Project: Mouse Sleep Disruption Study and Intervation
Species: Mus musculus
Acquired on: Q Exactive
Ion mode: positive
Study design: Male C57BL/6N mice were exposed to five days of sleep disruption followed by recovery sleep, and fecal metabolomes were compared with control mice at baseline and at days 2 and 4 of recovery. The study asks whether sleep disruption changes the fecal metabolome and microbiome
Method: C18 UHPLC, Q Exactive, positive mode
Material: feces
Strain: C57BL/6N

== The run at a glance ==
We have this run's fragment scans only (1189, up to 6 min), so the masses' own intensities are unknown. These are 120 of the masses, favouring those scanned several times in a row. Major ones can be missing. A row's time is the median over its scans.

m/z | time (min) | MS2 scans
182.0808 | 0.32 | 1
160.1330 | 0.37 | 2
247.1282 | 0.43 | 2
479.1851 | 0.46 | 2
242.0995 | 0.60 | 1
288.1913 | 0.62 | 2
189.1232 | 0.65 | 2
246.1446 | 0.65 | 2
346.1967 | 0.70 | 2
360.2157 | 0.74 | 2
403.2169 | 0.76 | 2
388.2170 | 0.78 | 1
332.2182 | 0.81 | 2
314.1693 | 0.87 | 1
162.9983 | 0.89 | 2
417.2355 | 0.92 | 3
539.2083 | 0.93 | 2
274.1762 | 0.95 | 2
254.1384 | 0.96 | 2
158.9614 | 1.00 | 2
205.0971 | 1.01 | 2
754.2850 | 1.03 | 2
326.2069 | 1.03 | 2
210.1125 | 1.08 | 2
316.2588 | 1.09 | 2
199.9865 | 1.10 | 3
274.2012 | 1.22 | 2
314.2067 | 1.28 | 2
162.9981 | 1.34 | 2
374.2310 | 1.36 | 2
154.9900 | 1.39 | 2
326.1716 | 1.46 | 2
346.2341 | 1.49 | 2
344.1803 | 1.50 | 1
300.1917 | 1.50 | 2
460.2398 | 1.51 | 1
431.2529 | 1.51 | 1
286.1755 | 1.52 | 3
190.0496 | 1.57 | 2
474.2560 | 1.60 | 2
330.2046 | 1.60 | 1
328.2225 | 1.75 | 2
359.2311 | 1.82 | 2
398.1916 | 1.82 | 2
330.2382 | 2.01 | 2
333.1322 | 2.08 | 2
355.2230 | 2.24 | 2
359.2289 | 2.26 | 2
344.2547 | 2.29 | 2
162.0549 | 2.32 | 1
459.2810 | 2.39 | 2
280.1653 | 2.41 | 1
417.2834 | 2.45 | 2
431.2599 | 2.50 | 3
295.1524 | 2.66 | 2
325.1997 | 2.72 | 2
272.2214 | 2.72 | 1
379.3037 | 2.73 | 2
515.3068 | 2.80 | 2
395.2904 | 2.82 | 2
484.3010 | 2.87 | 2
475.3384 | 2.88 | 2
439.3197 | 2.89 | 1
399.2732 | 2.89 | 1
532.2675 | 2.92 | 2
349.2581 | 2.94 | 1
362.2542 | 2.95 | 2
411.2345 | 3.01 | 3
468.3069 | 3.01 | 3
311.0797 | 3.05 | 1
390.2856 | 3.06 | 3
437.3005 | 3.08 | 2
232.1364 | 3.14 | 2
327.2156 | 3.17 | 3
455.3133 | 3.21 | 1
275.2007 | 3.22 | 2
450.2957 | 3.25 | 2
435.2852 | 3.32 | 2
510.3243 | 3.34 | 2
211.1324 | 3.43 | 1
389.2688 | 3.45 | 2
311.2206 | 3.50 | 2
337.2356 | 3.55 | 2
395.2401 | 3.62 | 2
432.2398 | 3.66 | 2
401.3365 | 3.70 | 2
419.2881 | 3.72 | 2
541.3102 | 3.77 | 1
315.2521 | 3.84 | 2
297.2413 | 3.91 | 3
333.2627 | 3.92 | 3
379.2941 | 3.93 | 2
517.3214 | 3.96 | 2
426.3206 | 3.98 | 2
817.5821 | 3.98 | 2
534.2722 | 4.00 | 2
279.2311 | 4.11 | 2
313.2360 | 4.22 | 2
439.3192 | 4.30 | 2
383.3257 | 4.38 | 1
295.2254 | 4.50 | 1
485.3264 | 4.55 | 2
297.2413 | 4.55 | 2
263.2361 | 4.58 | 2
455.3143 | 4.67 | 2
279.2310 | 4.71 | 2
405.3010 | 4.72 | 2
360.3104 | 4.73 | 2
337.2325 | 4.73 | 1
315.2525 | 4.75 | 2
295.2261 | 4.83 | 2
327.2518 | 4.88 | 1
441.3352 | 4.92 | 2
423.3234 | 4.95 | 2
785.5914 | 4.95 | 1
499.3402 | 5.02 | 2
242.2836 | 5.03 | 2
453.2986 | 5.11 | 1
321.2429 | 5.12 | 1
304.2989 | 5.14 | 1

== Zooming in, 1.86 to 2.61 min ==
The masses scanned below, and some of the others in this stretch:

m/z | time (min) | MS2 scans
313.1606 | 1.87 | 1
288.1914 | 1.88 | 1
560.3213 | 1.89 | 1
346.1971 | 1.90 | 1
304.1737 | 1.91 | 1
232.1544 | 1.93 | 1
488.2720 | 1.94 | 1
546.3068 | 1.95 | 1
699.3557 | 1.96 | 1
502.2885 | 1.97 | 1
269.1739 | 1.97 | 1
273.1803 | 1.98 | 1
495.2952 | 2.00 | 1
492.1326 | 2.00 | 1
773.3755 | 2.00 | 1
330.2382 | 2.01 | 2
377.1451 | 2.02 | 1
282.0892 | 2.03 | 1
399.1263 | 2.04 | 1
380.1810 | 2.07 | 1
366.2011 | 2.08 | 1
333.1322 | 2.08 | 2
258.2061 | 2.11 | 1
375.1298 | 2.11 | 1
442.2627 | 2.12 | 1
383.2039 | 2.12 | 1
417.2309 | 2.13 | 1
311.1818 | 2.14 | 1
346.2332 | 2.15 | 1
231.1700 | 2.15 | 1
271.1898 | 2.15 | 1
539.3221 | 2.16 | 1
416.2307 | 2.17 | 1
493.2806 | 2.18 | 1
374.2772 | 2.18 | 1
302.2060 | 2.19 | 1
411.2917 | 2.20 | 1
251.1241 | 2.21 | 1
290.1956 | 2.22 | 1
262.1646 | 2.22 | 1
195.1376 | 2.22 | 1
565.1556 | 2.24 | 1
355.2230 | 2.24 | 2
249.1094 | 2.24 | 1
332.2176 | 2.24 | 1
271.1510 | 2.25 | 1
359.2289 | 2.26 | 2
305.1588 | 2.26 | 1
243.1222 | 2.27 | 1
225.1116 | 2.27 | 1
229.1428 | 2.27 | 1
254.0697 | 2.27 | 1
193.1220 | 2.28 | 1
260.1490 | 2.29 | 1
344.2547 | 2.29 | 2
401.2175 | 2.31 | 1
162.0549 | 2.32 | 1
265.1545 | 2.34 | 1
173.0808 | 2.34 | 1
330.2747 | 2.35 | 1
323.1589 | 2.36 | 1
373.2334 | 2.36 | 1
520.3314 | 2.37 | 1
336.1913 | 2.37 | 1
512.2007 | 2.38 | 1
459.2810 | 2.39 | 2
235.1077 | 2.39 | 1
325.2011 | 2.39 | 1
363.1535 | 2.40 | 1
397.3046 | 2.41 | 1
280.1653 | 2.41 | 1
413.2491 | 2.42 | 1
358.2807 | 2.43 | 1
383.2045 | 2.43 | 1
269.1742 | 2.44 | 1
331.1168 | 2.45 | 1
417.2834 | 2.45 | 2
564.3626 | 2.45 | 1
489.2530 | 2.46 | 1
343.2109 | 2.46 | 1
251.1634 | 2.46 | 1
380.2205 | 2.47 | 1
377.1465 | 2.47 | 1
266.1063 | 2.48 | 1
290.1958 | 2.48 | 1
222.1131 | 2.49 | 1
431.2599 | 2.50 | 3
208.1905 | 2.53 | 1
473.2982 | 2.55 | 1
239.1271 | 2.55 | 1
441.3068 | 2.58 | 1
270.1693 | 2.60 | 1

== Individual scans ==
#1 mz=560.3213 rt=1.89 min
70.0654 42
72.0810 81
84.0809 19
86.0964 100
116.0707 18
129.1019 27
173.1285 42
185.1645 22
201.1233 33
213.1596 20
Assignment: Small ions: 116.0707 C5H10NO2+, 86.0964 C5H12N+, 84.0809 C5H10N+, 72.0810 C4H10N+, 70.0654 C4H8N+. No formula scored well. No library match.

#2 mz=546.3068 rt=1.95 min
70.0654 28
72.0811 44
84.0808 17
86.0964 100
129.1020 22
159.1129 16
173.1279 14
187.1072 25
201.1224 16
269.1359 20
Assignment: Small ions: 86.0964 C5H12N+, 84.0808 C5H10N+, 72.0811 C4H10N+, 70.0654 C4H8N+. No formula scored well. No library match.

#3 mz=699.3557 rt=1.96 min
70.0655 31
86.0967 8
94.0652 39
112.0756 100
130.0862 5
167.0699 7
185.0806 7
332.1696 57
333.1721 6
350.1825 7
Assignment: Small ions: 94.0652 C6H8N+, 86.0967 C5H12N+, 70.0655 C4H8N+. No formula scored well. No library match.

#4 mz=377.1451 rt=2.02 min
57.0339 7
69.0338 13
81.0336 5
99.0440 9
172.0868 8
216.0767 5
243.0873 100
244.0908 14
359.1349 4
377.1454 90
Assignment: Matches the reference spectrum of Riboflavin. Formula C17H20N4O6, ion [M+H]+, structure Cc1cc2nc3c(=O)[nH]c(=O)nc-3n(CC(O)C(O)C(O)CO)c2cc1C.
Assigned peaks: 57.0339 C3H5O+; 69.0338 C4H5O+; 81.0336 C5H5O+; 99.0440 C5H7O2+; 172.0868 C10H10N3+; 216.0767 C11H10N3O2+ loss of C6H11NO4; 359.1349 C17H19N4O5+ loss of H2O; 377.1454 C17H21N4O6+ (precursor)

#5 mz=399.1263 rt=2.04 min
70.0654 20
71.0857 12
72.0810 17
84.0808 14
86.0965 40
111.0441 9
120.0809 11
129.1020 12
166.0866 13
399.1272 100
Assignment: Appears at about the same time as scan 4, and the two masses fit one molecule, C17H20N4O6, as [M+H]+ there and [M+Na]+ here. Tentatively Riboflavin, Cc1cc2nc3c(=O)[nH]c(=O)nc-3n(CC(O)C(O)C(O)CO)c2cc1C (C17H20N4O6, [M+Na]+). (p = 0.59). Likely class: Pteridines and derivatives. This ion alone may not settle the call.
Assigned peaks: 70.0654 C4H8N+; 71.0857 C5H11+; 72.0810 C4H10N+; 84.0808 C5H10N+; 86.0965 C5H12N+; 111.0441 C6H7O2+; 120.0809 C8H10N+; 129.1020 C6H13N2O+; 166.0866 C9H12NO2+; 399.1272 C17H20N4NaO6+ (precursor)

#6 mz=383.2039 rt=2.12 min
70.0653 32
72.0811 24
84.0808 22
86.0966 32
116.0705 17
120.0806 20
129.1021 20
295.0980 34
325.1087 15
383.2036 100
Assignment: Small ions: 120.0806 C8H10N+, 116.0705 C5H10NO2+, 86.0966 C5H12N+, 84.0808 C5H10N+, 72.0811 C4H10N+, 70.0653 C4H8N+. No formula scored well. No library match.

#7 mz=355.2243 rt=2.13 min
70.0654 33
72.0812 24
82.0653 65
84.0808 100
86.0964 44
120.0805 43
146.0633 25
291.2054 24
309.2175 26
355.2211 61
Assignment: Likely formula C18H30N2O5 ([M+H]+, ion C18H31N2O5+). (p = 0.75).
Assigned peaks: 70.0654 C4H8N+; 72.0812 C4H10N+; 82.0653 C5H8N+; 84.0808 C5H10N+; 86.0964 C5H12N+; 120.0805 C8H10N+; 291.2054 C17H27N2O2+ loss of CH2O2 + H2O; 309.2175 C17H29N2O3+ loss of CH2O2; 355.2211 C18H31N2O5+ (precursor)

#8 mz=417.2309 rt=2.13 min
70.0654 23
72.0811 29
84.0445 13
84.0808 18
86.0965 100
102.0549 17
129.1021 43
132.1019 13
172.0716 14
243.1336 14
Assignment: Best ion formula, uncertain: C18H33N4O7+. A better scan would help confirm this. (p = 0.59).
Assigned peaks: 70.0654 C4H8N+; 72.0811 C4H10N+; 84.0445 C4H6NO+; 84.0808 C5H10N+; 86.0965 C5H12N+; 102.0549 C4H8NO2+; 129.1021 C6H13N2O+; 132.1019 C6H14NO2+; 172.0716 C6H10N3O3+; 243.1336 C11H19N2O4+ loss of C7H14N2O3

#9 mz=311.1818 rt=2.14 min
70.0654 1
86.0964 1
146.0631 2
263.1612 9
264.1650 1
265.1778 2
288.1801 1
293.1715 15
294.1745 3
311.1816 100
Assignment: Best ion formula, uncertain: C15H28NaO5+. (p = 0.58).
Assigned peaks: 263.1612 C14H24NaO3+ loss of CH4O2; 265.1778 C14H26NaO3+ loss of CH2O2; 293.1715 C15H26NaO4+ loss of H2O; 311.1816 C15H28NaO5+ (precursor)

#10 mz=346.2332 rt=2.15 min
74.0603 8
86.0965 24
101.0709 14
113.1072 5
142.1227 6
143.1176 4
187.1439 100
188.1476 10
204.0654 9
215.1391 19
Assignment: Likely formula C16H31N3O5 ([M+H]+, ion C16H32N3O5+). (p = 0.97).
Assigned peaks: 74.0603 C3H8NO+; 86.0965 C5H12N+; 101.0709 C4H9N2O+; 113.1072 C6H13N2+; 142.1227 C8H16NO+; 143.1176 C7H15N2O+; 187.1439 C9H19N2O2+ loss of C7H13NO3; 215.1391 C10H19N2O3+ loss of C6H13NO2
Ranked candidates for C16H31N3O5 [M+H]+: Thr-Ile-Ile, CCC(C)C(NC(=O)C(NC(=O)C(N)C(C)O)C(C)CC)C(=O)O 0.13; Thr-Ile-Leu, CCC(C)C(NC(=O)C(N)C(C)O)C(=O)NC(CC(C)C)C(=O)O 0.07; Thr-Leu-Ile, CCC(C)C(NC(=O)C(CC(C)C)NC(=O)C(N)C(C)O)C(=O)O 0.05; none of these 0.75

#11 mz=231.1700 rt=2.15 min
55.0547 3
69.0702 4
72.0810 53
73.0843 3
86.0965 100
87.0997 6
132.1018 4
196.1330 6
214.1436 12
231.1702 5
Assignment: Likely formula C11H22N2O3 ([M+H]+, ion C11H23N2O3+). (p = 0.99). Likely class: Carboxylic acids and derivatives.
Assigned peaks: 69.0702 C5H9+ loss of C6H14N2O3; 72.0810 C4H10N+ loss of C7H13NO3; 86.0965 C5H12N+ loss of C6H11NO3; 196.1330 C11H18NO2+ loss of H2O + NH3; 214.1436 C11H20NO3+ loss of NH3; 231.1702 C11H23N2O3+ (precursor)
Ranked candidates for C11H22N2O3 [M+H]+: Valylleucine, CC(C)CC(NC(=O)C(N)C(C)C)C(=O)O 0.17; ValylIsoleucine, CCC(C)C(NC(=O)C(N)C(C)C)C(=O)O 0.11; none of these 0.72

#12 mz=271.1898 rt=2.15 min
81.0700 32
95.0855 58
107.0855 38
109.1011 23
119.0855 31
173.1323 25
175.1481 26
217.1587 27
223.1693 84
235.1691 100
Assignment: Precursor loses 2 H2O to 235.1691, 3 H2O to 217.1587. Small ions: 109.1011 C8H13+, 107.0855 C8H11+, 95.0855 C7H11+, 81.0700 C6H9+. No formula scored well. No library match.

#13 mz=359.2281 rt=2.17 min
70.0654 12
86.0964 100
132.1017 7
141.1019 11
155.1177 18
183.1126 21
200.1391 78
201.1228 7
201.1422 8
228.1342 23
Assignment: [M+H]+ of C16H30N4O5; a weak lead is Asn-Leu-Ile, CCC(C)C(NC(=O)C(CC(C)C)NC(=O)C(N)CC(N)=O)C(=O)O or something close to it. (p = 0.52).
Assigned peaks: 70.0654 C4H8N+; 86.0964 C5H12N+; 132.1017 C6H14NO2+; 141.1019 C7H13N2O+; 155.1177 C8H15N2O+; 183.1126 C9H15N2O2+ loss of C7H16N2O3; 200.1391 C9H18N3O2+ loss of C7H13NO3; 201.1228 C9H17N2O3+ loss of C7H14N2O2; 228.1342 C10H18N3O3+ loss of C6H13NO2

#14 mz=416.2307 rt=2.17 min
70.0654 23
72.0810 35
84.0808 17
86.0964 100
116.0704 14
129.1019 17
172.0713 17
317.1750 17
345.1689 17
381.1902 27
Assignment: Likely formula C21H29N5O4 ([M+H]+, ion C21H30N5O4+). A better scan would help confirm this. (p = 0.77).
Assigned peaks: 70.0654 C4H8N+; 72.0810 C4H10N+; 84.0808 C5H10N+; 86.0964 C5H12N+; 116.0704 C5H10NO2+; 129.1019 C6H13N2O+; 172.0713 C6H10N3O3+; 345.1689 C21H21N4O+; 381.1902 C21H25N4O3+ loss of H2O + NH3

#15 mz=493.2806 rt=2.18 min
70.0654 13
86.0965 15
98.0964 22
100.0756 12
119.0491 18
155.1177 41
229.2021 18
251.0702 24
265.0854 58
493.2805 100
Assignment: [M+H]+ of C28H36N4O4; a weak lead is O=C1C2c3cc(ccc3OC2c2ccc(O)cc2)C2CC(O)=NCCCN1CCCCNCCCN2 or something close to it. (p = 0.51).
Assigned peaks: 70.0654 C4H8N+; 86.0965 C5H12N+; 98.0964 C6H12N+; 100.0756 C5H10NO+; 119.0491 C8H7O+; 155.1177 C8H15N2O+; 229.2021 C11H25N4O+; 251.0702 C16H11O3+; 265.0854 C17H13O3+; 493.2805 C28H37N4O4+ (precursor)
Ranked candidates for C28H36N4O4 [M+H]+: O=C1C2c3cc(ccc3OC2c2ccc(O)cc2)C2CC(O)=NCCCN1CCCCNCCCN2 0.35; O=C1CC2NCCCNCCCCN(CCCN1)C(=O)C=Cc1ccc(O)c(c1)Oc1ccc2cc1 0.12; O=C1CC2NCCCNCCCCN(CCCN1)C(=O)C1c3c(cccc32)OC1c1ccc(O)cc1 0.11; O=C1CC2NCCCCNCCCN(CCCN1)C(=O)C1c3cc2ccc3OC1c1ccc(O)cc1 0.06; none of these 0.36

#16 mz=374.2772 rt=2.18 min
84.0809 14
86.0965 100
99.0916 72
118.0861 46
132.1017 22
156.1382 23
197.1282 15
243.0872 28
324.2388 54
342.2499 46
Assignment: Precursor loses CH4O to 342.2499. Small ions: 118.0861 C5H12NO2+, 99.0916 C5H11N2+, 86.0965 C5H12N+, 84.0809 C5H10N+. No formula scored well. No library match.

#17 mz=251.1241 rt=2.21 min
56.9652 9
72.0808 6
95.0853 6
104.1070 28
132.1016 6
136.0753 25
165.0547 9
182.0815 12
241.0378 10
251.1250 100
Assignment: Formula candidates: C9H19N2O6+, score 0.64. The first would be C9H18N2O6 as [M+H]+. If C9H19N2O6+: assigned product ions: 136.0753 C8H10NO+, 132.1016 C6H14NO2+, 104.1070 C5H14NO+, 95.0853 C7H11+, 72.0808 C4H10N+. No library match.

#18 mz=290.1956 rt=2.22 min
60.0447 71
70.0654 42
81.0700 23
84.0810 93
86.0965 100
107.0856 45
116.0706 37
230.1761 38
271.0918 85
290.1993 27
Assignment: Best ion formula, uncertain: C14H28NO5+. This ion alone may not settle the call. (p = 0.76).
Assigned peaks: 60.0447 C2H6NO+; 70.0654 C4H8N+; 81.0700 C6H9+; 84.0810 C5H10N+; 86.0965 C5H12N+; 107.0856 C8H11+; 116.0706 C5H10NO2+ loss of C9H18O3; 230.1761 C12H24NO3+ loss of C2H4O2; 290.1993 C14H28NO5+ (precursor)

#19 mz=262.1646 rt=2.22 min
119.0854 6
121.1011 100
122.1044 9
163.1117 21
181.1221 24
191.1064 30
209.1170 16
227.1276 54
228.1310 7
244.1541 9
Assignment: Ion formula C12H24NO5+; adduct and structure open. (p = 1.00).
Assigned peaks: 119.0854 C9H11+; 121.1011 C9H13+; 163.1117 C11H15O+; 181.1221 C11H17O2+; 191.1064 C12H15O2+; 209.1170 C12H17O3+ loss of 2 H2O + NH3; 227.1276 C12H19O4+ loss of H2O + NH3; 244.1541 C12H22NO4+ loss of H2O

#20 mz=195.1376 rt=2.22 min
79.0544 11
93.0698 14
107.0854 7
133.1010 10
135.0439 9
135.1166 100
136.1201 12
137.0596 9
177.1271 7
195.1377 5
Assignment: Ion formula C12H19O2+; adduct and structure open. (p = 1.00).
Assigned peaks: 79.0544 C6H7+ loss of C6H12O2; 93.0698 C7H9+ loss of C5H10O2; 107.0854 C8H11+ loss of C4H8O2; 133.1010 C10H13+ loss of C2H6O2; 135.1166 C10H15+ loss of C2H4O2; 137.0596 C8H9O2+ loss of C4H10; 177.1271 C12H17O+ loss of H2O; 195.1377 C12H19O2+ (precursor)

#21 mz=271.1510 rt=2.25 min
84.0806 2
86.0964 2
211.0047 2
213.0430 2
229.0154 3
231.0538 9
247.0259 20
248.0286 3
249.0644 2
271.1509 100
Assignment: Small ions: 86.0964 C5H12N+, 84.0806 C5H10N+. No formula scored well. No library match.

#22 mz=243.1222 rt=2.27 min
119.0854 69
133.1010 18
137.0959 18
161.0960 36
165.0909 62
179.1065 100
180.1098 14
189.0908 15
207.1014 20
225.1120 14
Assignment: Ion formula C12H19O5+; adduct and structure open. (p = 1.00).
Assigned peaks: 119.0854 C9H11+ loss of C3H8O5; 133.1010 C10H13+ loss of C2H6O5; 137.0959 C9H13O+ loss of C3H6O4; 161.0960 C11H13O+; 165.0909 C10H13O2+ loss of C2H6O3; 179.1065 C11H15O2+ loss of CH2O2 + H2O; 189.0908 C12H13O2+ loss of 3 H2O; 207.1014 C12H15O3+ loss of 2 H2O; 225.1120 C12H17O4+ loss of H2O

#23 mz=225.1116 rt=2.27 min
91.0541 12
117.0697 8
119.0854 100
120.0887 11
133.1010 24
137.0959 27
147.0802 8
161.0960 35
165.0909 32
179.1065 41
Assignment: Ion formula C12H17O4+; adduct and structure open. (p = 1.00).
Assigned peaks: 91.0541 C7H7+ loss of C5H10O4; 117.0697 C9H9+ loss of C3H8O4; 119.0854 C9H11+ loss of C3H6O4; 133.1010 C10H13+ loss of C2H4O4; 137.0959 C9H13O+ loss of C3H4O3; 147.0802 C10H11O+ loss of C2H6O3; 161.0960 C11H13O+ loss of CH2O2 + H2O; 165.0909 C10H13O2+ loss of C2H4O2; 179.1065 C11H15O2+ loss of CH2O2

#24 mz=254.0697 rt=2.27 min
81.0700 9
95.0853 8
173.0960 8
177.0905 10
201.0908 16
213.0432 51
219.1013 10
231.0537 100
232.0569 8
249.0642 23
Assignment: Small ions: 95.0853 C7H11+, 81.0700 C6H9+. No formula scored well. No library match.

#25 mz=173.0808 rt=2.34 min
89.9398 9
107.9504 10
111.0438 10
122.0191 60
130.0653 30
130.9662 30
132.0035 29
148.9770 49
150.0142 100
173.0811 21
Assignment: Ion formula C8H13O4+; adduct and structure open. Possibly formed in the source. Much of the strong signal is not assigned to this ion.

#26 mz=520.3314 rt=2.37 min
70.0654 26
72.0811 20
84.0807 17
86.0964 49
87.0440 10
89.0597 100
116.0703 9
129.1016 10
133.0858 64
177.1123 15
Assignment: Best ion formula, uncertain: C22H50NO12+. (p = 0.81).
Assigned peaks: 87.0440 C4H7O2+; 89.0597 C4H9O2+; 133.0858 C6H13O3+; 177.1123 C8H17O4+

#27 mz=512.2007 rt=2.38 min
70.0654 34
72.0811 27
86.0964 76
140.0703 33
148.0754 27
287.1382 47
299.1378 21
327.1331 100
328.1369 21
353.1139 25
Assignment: Best ion formula, uncertain: C26H30N3O8+. A better scan would help confirm this. (p = 0.74).
Assigned peaks: 70.0654 C4H8N+; 72.0811 C4H10N+; 86.0964 C5H12N+; 140.0703 C7H10NO2+; 148.0754 C9H10NO+; 287.1382 C16H19N2O3+; 299.1378 C17H19N2O3+; 327.1331 C18H19N2O4+ loss of C8H11NO4; 353.1139 C19H17N2O5+ loss of C7H13NO3

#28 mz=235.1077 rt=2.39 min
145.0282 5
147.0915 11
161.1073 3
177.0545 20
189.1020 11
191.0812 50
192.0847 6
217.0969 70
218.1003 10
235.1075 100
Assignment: Ion formula C12H15N2O3+; adduct and structure open. Possibly formed in the source. (p = 1.00).
Assigned peaks: 145.0282 C9H5O2+ loss of C3H10N2O; 147.0915 C9H11N2+ loss of C3H4O3; 161.1073 C10H13N2+ loss of C2H2O3; 177.0545 C10H9O3+ loss of C2H6N2; 189.1020 C11H13N2O+ loss of CH2O2; 191.0812 C10H11N2O2+ loss of C2H4O; 217.0969 C12H13N2O2+ loss of H2O; 235.1075 C12H15N2O3+ (precursor)

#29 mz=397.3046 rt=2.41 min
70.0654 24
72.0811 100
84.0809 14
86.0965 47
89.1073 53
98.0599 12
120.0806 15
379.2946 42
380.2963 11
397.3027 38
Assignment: Likely formula C22H40N2O4 ([M+H]+, ion C22H41N2O4+). (p = 0.85).
Assigned peaks: 70.0654 C4H8N+; 72.0811 C4H10N+; 84.0809 C5H10N+; 86.0965 C5H12N+; 89.1073 C4H13N2+; 98.0599 C5H8NO+; 120.0806 C8H10N+; 379.2946 C22H39N2O3+ loss of H2O; 397.3027 C22H41N2O4+ (precursor)

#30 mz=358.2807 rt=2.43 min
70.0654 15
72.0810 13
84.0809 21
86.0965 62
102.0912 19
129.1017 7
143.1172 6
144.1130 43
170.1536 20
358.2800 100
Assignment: Small ions: 86.0965 C5H12N+, 84.0809 C5H10N+, 72.0810 C4H10N+, 70.0654 C4H8N+. No formula scored well. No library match.

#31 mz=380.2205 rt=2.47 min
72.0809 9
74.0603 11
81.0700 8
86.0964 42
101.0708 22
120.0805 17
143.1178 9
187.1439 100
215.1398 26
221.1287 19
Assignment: Likely formula C19H29N3O5 ([M+H]+, ion C19H30N3O5+). (p = 0.95).
Assigned peaks: 72.0809 C4H10N+; 74.0603 C3H8NO+; 81.0700 C6H9+; 86.0964 C5H12N+; 101.0708 C4H9N2O+; 120.0805 C8H10N+; 143.1178 C7H15N2O+; 187.1439 C9H19N2O2+ loss of C10H11NO3; 215.1398 C10H19N2O3+ loss of C9H11NO2; 221.1287 C12H17N2O2+ loss of C7H13NO3
Ranked candidates for C19H29N3O5 [M+H]+: Thr-Ile-Phe, CCC(C)C(NC(=O)C(N)C(C)O)C(=O)NC(Cc1ccccc1)C(=O)O 0.44; Thr-Leu-Phe, CC(C)CC(NC(=O)C(N)C(C)O)C(=O)NC(Cc1ccccc1)C(=O)O 0.07; none of these 0.49

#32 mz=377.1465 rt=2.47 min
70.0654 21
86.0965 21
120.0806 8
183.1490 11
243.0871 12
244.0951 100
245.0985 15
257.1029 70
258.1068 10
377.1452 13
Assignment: Tentatively Riboflavin, Cc1cc2nc3c(=O)[nH]c(=O)nc-3n(CC(O)C(O)C(O)CO)c2cc1C (C17H20N4O6, [M+H]+). (p = 0.56).
Assigned peaks: 70.0654 C4H8N+; 86.0965 C5H12N+; 120.0806 C8H10N+; 377.1452 C17H21N4O6+ (precursor)
Ranked candidates for C17H20N4O6 [M+H]+: Riboflavin, Cc1cc2nc3c(=O)[nH]c(=O)nc-3n(CC(O)C(O)C(O)CO)c2cc1C 0.56; none of these 0.44

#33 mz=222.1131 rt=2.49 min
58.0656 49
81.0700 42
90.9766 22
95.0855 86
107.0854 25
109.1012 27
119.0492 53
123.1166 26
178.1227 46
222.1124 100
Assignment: Ion formula C12H16NO3+; adduct and structure open. (p = 1.00).
Assigned peaks: 58.0656 C3H8N+ loss of C9H8O3; 81.0700 C6H9+ loss of C6H7NO3; 95.0855 C7H11+ loss of C5H5NO3; 107.0854 C8H11+ loss of C4H5NO3; 109.1012 C8H13+ loss of C4H3NO3; 119.0492 C8H7O+ loss of C4H9NO2; 123.1166 C9H15+ loss of C3HNO3; 178.1227 C11H16NO+ loss of CO2; 222.1124 C12H16NO3+ (precursor)

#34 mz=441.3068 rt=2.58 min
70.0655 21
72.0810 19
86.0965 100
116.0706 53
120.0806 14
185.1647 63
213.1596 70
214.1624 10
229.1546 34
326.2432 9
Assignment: Likely formula C22H40N4O5 ([M+H]+, ion C22H41N4O5+). (p = 0.99).
Assigned peaks: 70.0655 C4H8N+; 72.0810 C4H10N+; 86.0965 C5H12N+; 116.0706 C5H10NO2+; 120.0806 C8H10N+; 185.1647 C10H21N2O+; 213.1596 C11H21N2O2+; 229.1546 C11H21N2O3+; 326.2432 C17H32N3O3+ loss of C5H9NO2

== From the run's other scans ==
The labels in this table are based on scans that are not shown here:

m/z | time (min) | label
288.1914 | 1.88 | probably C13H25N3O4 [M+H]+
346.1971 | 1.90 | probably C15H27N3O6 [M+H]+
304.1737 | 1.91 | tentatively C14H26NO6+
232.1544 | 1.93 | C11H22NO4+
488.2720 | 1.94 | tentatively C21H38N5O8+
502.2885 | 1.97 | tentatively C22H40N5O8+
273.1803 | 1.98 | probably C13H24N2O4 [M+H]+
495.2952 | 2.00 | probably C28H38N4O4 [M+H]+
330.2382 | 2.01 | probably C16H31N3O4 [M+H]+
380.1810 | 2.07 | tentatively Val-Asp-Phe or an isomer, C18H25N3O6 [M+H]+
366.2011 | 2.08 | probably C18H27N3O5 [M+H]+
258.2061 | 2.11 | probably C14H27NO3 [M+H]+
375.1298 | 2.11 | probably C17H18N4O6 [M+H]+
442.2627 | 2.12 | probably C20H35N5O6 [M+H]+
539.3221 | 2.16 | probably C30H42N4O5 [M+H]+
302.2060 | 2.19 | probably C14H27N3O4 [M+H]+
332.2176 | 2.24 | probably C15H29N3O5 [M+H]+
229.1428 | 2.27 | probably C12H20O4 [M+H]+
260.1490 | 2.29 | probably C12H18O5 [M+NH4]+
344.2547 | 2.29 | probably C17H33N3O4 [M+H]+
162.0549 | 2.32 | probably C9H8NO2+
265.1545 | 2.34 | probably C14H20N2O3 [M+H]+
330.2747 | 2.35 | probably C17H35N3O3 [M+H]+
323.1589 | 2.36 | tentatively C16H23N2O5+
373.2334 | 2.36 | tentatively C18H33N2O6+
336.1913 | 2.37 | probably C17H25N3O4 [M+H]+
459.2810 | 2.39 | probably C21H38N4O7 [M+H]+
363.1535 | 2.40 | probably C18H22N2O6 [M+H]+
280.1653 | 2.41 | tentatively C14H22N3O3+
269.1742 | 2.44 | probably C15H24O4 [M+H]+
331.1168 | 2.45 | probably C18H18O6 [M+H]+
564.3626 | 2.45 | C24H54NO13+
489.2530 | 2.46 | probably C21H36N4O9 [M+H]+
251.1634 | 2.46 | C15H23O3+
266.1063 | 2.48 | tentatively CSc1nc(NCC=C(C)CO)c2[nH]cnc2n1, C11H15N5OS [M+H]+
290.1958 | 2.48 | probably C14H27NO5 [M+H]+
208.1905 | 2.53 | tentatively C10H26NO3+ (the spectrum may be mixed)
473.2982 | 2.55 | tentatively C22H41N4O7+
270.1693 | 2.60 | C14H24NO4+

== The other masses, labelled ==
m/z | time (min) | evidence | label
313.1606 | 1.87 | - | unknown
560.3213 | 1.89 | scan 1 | unknown
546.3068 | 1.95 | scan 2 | unknown
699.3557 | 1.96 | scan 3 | unknown
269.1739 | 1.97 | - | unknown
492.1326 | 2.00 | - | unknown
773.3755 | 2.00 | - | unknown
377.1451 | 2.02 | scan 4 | putatively Riboflavin, C17H20N4O6 [M+H]+
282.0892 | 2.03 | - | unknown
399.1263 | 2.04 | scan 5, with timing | probably [M+Na]+ of the molecule that gives 377.1451 (putatively Riboflavin)
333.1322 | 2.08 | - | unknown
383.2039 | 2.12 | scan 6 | unknown
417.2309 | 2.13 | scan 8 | tentatively C18H33N4O7+
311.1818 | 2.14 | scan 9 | tentatively C15H28NaO5+
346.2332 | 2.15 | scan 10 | probably C16H31N3O5 [M+H]+
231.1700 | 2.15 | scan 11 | probably C11H22N2O3 [M+H]+
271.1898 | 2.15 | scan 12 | unknown
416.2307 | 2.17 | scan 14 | probably C21H29N5O4 [M+H]+
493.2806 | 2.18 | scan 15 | tentatively O=C1C2c3cc(ccc3OC2c2ccc(O)cc2)C2CC(O)=NCCCN1CCCCNCCCN2 or an isomer, C28H36N4O4 [M+H]+
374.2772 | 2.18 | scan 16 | unknown
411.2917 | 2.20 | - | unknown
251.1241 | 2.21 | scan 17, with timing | probably [M+Na]+ of the molecule that gives 229.1428 (C12H20O4)
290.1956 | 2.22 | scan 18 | tentatively C14H28NO5+
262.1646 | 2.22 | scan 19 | C12H24NO5+
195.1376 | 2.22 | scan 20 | C12H19O2+
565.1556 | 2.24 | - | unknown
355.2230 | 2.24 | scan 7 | probably C18H30N2O5 [M+H]+
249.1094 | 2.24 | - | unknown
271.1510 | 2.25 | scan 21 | unknown
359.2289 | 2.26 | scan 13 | tentatively Asn-Leu-Ile or an isomer, C16H30N4O5 [M+H]+
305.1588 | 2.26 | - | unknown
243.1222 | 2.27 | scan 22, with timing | probably [M+H]+ of the molecule that gives 260.1490 (C12H18O5)
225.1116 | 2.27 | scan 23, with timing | probably [M+H-H2O]+ of the molecule that gives 260.1490 (C12H18O5)
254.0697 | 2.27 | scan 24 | unknown
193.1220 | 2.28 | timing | probably [M+H-2H2O]+ of the molecule that gives 229.1428 (C12H20O4)
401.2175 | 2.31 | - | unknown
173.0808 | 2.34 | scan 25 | probably C8H13O4+ (the spectrum may be mixed)
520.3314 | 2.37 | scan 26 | tentatively C22H50NO12+
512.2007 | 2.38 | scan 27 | tentatively C26H30N3O8+
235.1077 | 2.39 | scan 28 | C12H15N2O3+
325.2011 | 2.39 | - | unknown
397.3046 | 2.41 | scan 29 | probably C22H40N2O4 [M+H]+
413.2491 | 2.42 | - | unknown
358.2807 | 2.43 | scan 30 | unknown
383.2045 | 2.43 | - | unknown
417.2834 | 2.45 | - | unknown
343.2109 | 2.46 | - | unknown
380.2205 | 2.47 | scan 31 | probably C19H29N3O5 [M+H]+
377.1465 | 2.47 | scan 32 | tentatively Riboflavin, C17H20N4O6 [M+H]+
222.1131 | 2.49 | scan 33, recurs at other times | C12H16NO3+ (perhaps background, or a peak's tail)
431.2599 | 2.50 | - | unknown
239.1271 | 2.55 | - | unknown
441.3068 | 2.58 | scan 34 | probably C22H40N4O5 [M+H]+

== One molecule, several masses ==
- At 2.02 min, 2 masses probably come from one molecule, putatively Riboflavin (C17H20N4O6): 377.1451 [M+H]+ and 399.1263 [M+Na]+.
- At 2.27 min, 3 masses probably come from one molecule, C12H20O4: 229.1428 [M+H]+, 251.1241 [M+Na]+ and 193.1220 [M+H-2H2O]+.
- At 2.29 min, 3 masses probably come from one molecule, C12H18O5: 260.1490 [M+NH4]+, 243.1222 [M+H]+ and 225.1116 [M+H-H2O]+.